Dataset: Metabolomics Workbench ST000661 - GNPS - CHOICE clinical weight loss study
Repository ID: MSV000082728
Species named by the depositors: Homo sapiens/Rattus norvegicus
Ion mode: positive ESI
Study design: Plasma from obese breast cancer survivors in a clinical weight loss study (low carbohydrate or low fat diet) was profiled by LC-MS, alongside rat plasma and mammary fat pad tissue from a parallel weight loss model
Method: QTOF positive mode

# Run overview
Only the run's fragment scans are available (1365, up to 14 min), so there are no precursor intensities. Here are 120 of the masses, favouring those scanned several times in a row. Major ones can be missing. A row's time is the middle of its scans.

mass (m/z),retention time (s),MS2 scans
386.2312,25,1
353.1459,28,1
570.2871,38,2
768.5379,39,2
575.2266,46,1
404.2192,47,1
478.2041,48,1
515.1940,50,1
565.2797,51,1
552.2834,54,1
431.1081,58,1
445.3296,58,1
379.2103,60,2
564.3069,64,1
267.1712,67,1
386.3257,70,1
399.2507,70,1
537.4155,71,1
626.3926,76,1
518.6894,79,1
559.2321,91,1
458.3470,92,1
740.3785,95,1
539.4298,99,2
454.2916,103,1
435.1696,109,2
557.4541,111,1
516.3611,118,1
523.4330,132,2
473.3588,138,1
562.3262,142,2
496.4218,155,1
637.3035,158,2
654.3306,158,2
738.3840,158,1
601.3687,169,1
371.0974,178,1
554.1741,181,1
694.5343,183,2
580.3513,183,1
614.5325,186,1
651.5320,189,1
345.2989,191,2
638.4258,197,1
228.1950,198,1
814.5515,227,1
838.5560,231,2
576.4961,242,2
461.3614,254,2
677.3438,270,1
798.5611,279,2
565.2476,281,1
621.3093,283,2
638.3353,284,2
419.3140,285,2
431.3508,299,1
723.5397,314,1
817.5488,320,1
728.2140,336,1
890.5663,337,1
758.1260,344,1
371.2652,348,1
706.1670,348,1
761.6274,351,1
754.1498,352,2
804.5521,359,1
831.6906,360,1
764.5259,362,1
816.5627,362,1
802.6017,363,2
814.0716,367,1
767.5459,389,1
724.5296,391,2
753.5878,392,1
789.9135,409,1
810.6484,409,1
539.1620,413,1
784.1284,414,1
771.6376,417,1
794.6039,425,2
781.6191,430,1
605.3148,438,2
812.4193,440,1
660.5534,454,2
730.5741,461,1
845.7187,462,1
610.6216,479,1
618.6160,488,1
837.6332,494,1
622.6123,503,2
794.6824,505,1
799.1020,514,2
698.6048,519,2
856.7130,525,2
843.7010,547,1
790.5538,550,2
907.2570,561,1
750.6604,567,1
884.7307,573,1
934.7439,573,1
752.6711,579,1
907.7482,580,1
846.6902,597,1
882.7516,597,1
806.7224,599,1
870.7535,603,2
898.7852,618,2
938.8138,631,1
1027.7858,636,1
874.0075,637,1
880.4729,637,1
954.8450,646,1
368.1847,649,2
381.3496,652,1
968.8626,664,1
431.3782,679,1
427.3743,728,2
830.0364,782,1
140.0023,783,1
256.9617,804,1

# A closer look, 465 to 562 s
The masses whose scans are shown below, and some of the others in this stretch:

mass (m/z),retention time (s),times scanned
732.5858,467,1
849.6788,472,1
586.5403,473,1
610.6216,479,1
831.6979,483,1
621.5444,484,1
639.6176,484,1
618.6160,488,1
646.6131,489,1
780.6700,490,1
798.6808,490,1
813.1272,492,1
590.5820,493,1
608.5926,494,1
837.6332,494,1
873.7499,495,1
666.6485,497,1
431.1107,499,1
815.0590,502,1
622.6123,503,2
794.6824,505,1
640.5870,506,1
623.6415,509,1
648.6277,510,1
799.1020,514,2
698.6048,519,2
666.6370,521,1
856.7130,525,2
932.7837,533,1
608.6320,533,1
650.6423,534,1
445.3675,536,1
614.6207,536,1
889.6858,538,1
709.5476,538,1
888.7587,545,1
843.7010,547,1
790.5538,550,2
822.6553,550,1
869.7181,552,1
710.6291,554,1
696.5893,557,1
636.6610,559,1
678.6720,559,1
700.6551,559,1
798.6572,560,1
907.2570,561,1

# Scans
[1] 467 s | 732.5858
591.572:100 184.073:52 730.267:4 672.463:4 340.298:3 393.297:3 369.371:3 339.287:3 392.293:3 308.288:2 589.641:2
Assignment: Ion formula probably C41H83NO7P+. Estimated probability 0.81. Class: Glycerophospholipids.
Fragment ions:
- 184.073 C5H15NO4P+
- 591.572 C39H75O3+ (C2H8NO4P lost)

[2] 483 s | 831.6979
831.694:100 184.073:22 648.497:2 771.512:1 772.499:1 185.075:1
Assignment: Ion C47H96N2O7P+, likely [M+H]+ of C47H95N2O7P; structure open. This scan alone may not settle the call. Estimated probability 0.87.
Fragment ions:
- 184.073 C5H15NO4P+
- 648.497 C35H71NO7P+ (C12H25N lost)
- 831.694 C47H96N2O7P+ precursor

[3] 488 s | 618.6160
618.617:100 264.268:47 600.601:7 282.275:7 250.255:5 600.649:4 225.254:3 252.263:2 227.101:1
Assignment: Composition C41H80NO2+; not identified further. This scan alone may not settle the call. Estimated probability 0.98.
Fragment ions:
- 264.268 C18H34N+
- 618.617 C41H80NO2+ precursor

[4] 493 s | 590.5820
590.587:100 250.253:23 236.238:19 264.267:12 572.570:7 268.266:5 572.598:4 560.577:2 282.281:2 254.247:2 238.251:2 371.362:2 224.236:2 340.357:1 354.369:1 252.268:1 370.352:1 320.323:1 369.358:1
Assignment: Ion C39H76NO2+, likely [M+H-H2O]+ of C39H77NO3; structure open. This scan alone may not settle the call. Estimated probability 0.75.
Fragment ions:
- 236.238 C16H30N+
- 250.253 C17H32N+
- 254.247 C16H32NO+
- 340.357 C22H46NO+
- 560.577 C38H74NO+ (CH2O lost)
- 590.587 C39H76NO2+ precursor

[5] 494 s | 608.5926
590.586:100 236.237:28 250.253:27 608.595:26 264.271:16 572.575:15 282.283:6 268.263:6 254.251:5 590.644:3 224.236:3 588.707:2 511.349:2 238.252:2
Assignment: Comes out with scan 4, and together they fit one molecule, C39H77NO3, as [M+H-H2O]+ there and [M+H]+ here. A weak lead: Cer 39:1;O2, C39H77NO3, [M+H]+. Estimated probability 0.61.
Fragment ions:
- 236.237 C16H30N+
- 250.253 C17H32N+
- 268.263 C17H34NO+
- 572.575 C39H74NO+ (2 H2O lost)
- 590.586 C39H76NO2+ (H2O lost)
- 608.595 C39H78NO3+ precursor

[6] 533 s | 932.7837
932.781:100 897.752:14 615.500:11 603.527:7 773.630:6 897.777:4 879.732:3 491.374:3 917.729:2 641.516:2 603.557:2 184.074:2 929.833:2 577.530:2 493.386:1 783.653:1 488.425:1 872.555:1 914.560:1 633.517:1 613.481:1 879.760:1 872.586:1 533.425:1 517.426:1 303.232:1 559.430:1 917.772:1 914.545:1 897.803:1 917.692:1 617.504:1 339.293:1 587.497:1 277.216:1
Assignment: Neutral losses: H2O + NH3 to 897.752. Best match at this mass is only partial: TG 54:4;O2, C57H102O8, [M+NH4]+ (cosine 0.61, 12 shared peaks).

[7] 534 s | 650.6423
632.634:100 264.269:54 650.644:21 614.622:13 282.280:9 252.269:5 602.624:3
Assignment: Lipid: Cer 18:1;O2/24:0 (C42H83NO3, [M+H]+).
Fragment ions:
- 252.269 C17H34N+
- 264.269 C18H34N+
- 282.280 C18H36NO+
- 614.622 C42H80NO+ (2 H2O lost)
- 632.634 C42H82NO2+ (H2O lost)
- 650.644 C42H84NO3+ precursor

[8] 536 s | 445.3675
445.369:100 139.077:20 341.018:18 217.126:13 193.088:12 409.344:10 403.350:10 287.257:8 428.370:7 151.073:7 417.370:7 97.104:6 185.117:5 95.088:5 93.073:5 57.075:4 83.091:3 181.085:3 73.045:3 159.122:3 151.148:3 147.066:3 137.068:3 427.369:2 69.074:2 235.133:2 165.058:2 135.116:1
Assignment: Composition C29H49O3+; not identified further. This scan alone may not settle the call.

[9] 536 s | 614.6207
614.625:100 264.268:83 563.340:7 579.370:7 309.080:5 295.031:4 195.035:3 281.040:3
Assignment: Appears at about the same time as scan 7, and together they fit one molecule, C42H83NO3, as [M+H]+ there and [M+H-2H2O]+ here. So this ion is probably C42H80NO+.
Fragment ions:
- 264.268 C18H34N+
- 614.625 C42H80NO+ precursor

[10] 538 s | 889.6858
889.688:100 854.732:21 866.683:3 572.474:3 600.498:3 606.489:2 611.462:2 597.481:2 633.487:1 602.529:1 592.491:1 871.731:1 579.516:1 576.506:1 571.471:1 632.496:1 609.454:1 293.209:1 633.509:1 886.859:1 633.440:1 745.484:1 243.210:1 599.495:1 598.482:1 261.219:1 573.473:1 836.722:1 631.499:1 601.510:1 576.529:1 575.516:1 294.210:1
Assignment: Ion formula probably C55H94NaO7+. This ion alone may not settle the call.

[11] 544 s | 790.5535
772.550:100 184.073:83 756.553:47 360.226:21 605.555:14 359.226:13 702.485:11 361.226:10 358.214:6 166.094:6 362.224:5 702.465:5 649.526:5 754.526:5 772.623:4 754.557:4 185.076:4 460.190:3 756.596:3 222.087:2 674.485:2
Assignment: Ion formula probably C42H81NO10P+. Estimated probability 0.69.
Fragment ions:
- 184.073 C5H15NO4P+
- 358.214 C18H33NO4P+
- 359.226 C25H29NO+•
- 361.226 C21H31NO4+•
- 605.555 C39H73O4+ (C3H8NO6P lost)
- 702.485 C41H69NO6P+
- 772.550 C42H79NO9P+ (H2O lost)

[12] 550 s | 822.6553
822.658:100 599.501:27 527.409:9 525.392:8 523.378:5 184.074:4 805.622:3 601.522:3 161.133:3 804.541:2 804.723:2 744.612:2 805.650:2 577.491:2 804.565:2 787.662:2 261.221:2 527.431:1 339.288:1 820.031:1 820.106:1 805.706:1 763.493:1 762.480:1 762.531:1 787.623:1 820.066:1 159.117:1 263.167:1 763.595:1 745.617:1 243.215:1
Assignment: Ion C52H88NO6+, likely [M+NH4]+ of C52H84O6; structure open. Estimated probability 0.85. Class: Glycerolipids.
Fragment ions:
- 161.133 C12H17+
- 261.221 C18H29O+
- 523.378 C34H51O4+
- 525.392 C34H53O4+
- 527.409 C34H55O4+
- 599.501 C39H67O4+
- 601.522 C39H69O4+
- 744.612 C46H82NO6+ (C6H6 lost)
- 822.658 C52H88NO6+ precursor

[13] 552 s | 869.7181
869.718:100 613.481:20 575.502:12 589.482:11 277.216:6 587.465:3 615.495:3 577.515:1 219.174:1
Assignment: Ion formula probably C55H97O7+.
Fragment ions:
- 277.216 C18H29O2+
- 575.502 C37H67O4+
- 587.465 C37H63O5+
- 589.482 C37H65O5+
- 613.481 C39H65O5+
- 869.718 C55H97O7+ precursor

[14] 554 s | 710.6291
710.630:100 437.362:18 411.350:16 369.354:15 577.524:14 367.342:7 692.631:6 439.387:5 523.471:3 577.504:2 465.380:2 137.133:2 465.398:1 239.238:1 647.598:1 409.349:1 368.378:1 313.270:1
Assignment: Composition C43H84NO6+; not identified further. This scan alone may not settle the call.

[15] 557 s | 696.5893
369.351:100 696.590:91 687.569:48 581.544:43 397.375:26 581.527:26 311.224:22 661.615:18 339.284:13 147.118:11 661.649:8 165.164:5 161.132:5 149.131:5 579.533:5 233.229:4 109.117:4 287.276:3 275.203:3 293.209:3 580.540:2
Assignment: Composition C45H78NO4+; not identified further. This scan alone may not settle the call.

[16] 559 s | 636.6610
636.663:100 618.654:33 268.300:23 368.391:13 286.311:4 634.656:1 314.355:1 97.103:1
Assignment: Tentatively N-[(2S,3R)-3-hydroxyoctadecan-2-yl]tetracosanamide, CCCCCCCCCCCCCCCCCCCCCCCC(=O)NC(C)C(O)CCCCCCCCCCCCCCC or a related isomer (C42H85NO2, [M+H]+). Estimated probability 0.53.
Fragment ions:
- 268.300 C18H38N+
- 286.311 C18H40NO+
- 368.391 C24H50NO+
- 618.654 C42H84NO+ (H2O lost)
- 636.663 C42H86NO2+ precursor

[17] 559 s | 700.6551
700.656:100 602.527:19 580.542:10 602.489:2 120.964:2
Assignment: Composition C44H87NNaO3+; not identified further. This ion alone may not settle the call.

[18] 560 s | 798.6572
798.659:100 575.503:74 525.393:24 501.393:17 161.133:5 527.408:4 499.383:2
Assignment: Ion formula probably C50H88NO6+.
Fragment ions:
- 161.133 C12H17+
- 501.393 C32H53O4+
- 525.393 C34H53O4+
- 527.408 C34H55O4+
- 575.503 C37H67O4+
- 798.659 C50H88NO6+ precursor

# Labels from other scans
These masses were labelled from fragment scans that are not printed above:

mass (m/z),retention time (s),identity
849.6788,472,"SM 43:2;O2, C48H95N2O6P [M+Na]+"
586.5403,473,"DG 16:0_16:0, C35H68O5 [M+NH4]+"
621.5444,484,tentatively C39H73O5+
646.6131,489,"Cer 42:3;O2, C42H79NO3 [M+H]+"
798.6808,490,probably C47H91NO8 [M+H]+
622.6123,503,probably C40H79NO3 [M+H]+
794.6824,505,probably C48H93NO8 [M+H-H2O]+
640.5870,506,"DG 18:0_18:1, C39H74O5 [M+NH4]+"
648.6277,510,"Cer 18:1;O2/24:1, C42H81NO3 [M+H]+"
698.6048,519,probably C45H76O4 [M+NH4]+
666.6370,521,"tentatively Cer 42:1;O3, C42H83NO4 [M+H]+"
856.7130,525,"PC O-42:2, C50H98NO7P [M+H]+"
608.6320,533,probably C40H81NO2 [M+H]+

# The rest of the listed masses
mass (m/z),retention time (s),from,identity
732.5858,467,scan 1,tentatively C41H83NO7P+
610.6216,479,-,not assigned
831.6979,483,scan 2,probably C47H95N2O7P [M+H]+
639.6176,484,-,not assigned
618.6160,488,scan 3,probably C41H80NO2+
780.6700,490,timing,probably [M+H-H2O]+ of the molecule that gives 798.6808 (C47H91NO8)
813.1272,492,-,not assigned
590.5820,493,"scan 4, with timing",probably [M+H-H2O]+ of the molecule that gives 608.5926 (tentatively Cer 39:1;O2)
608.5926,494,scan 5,"tentatively Cer 39:1;O2, C39H77NO3 [M+H]+"
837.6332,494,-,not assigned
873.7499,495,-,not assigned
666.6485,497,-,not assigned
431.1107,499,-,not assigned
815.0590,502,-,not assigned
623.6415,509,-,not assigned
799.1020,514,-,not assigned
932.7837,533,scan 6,not assigned
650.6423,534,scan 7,"Cer 18:1;O2/24:0, C42H83NO3 [M+H]+"
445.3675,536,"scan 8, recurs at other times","probably C29H49O3+ (perhaps background, or a peak's tail)"
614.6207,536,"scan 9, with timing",probably [M+H-2H2O]+ of the molecule that gives 650.6423 (Cer 18:1;O2/24:0)
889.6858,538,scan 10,tentatively C55H94NaO7+
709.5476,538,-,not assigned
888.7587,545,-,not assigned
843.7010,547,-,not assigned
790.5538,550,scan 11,tentatively C42H81NO10P+
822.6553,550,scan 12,probably C52H84O6 [M+NH4]+
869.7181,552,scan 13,tentatively C55H97O7+
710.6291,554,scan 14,probably C43H84NO6+
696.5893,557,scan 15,probably C45H78NO4+
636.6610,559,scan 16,"tentatively N-[(2S,3R)-3-hydroxyoctadecan-2-yl]tetracosanamide or an isomer, C42H85NO2 [M+H]+"
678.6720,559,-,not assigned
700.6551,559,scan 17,probably C44H87NNaO3+
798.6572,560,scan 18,tentatively C50H88NO6+
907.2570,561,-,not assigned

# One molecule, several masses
- At 490 s, 2 masses probably come from one molecule, C47H91NO8: 798.6808 [M+H]+ and 780.6700 [M+H-H2O]+.
- At 494 s, 2 masses probably come from one molecule, tentatively Cer 39:1;O2 (C39H77NO3): 608.5926 [M+H]+ and 590.5820 [M+H-H2O]+.
- At 534 s, 2 masses probably come from one molecule, Cer 18:1;O2/24:0 (C42H83NO3): 650.6423 [M+H]+ and 614.6207 [M+H-2H2O]+.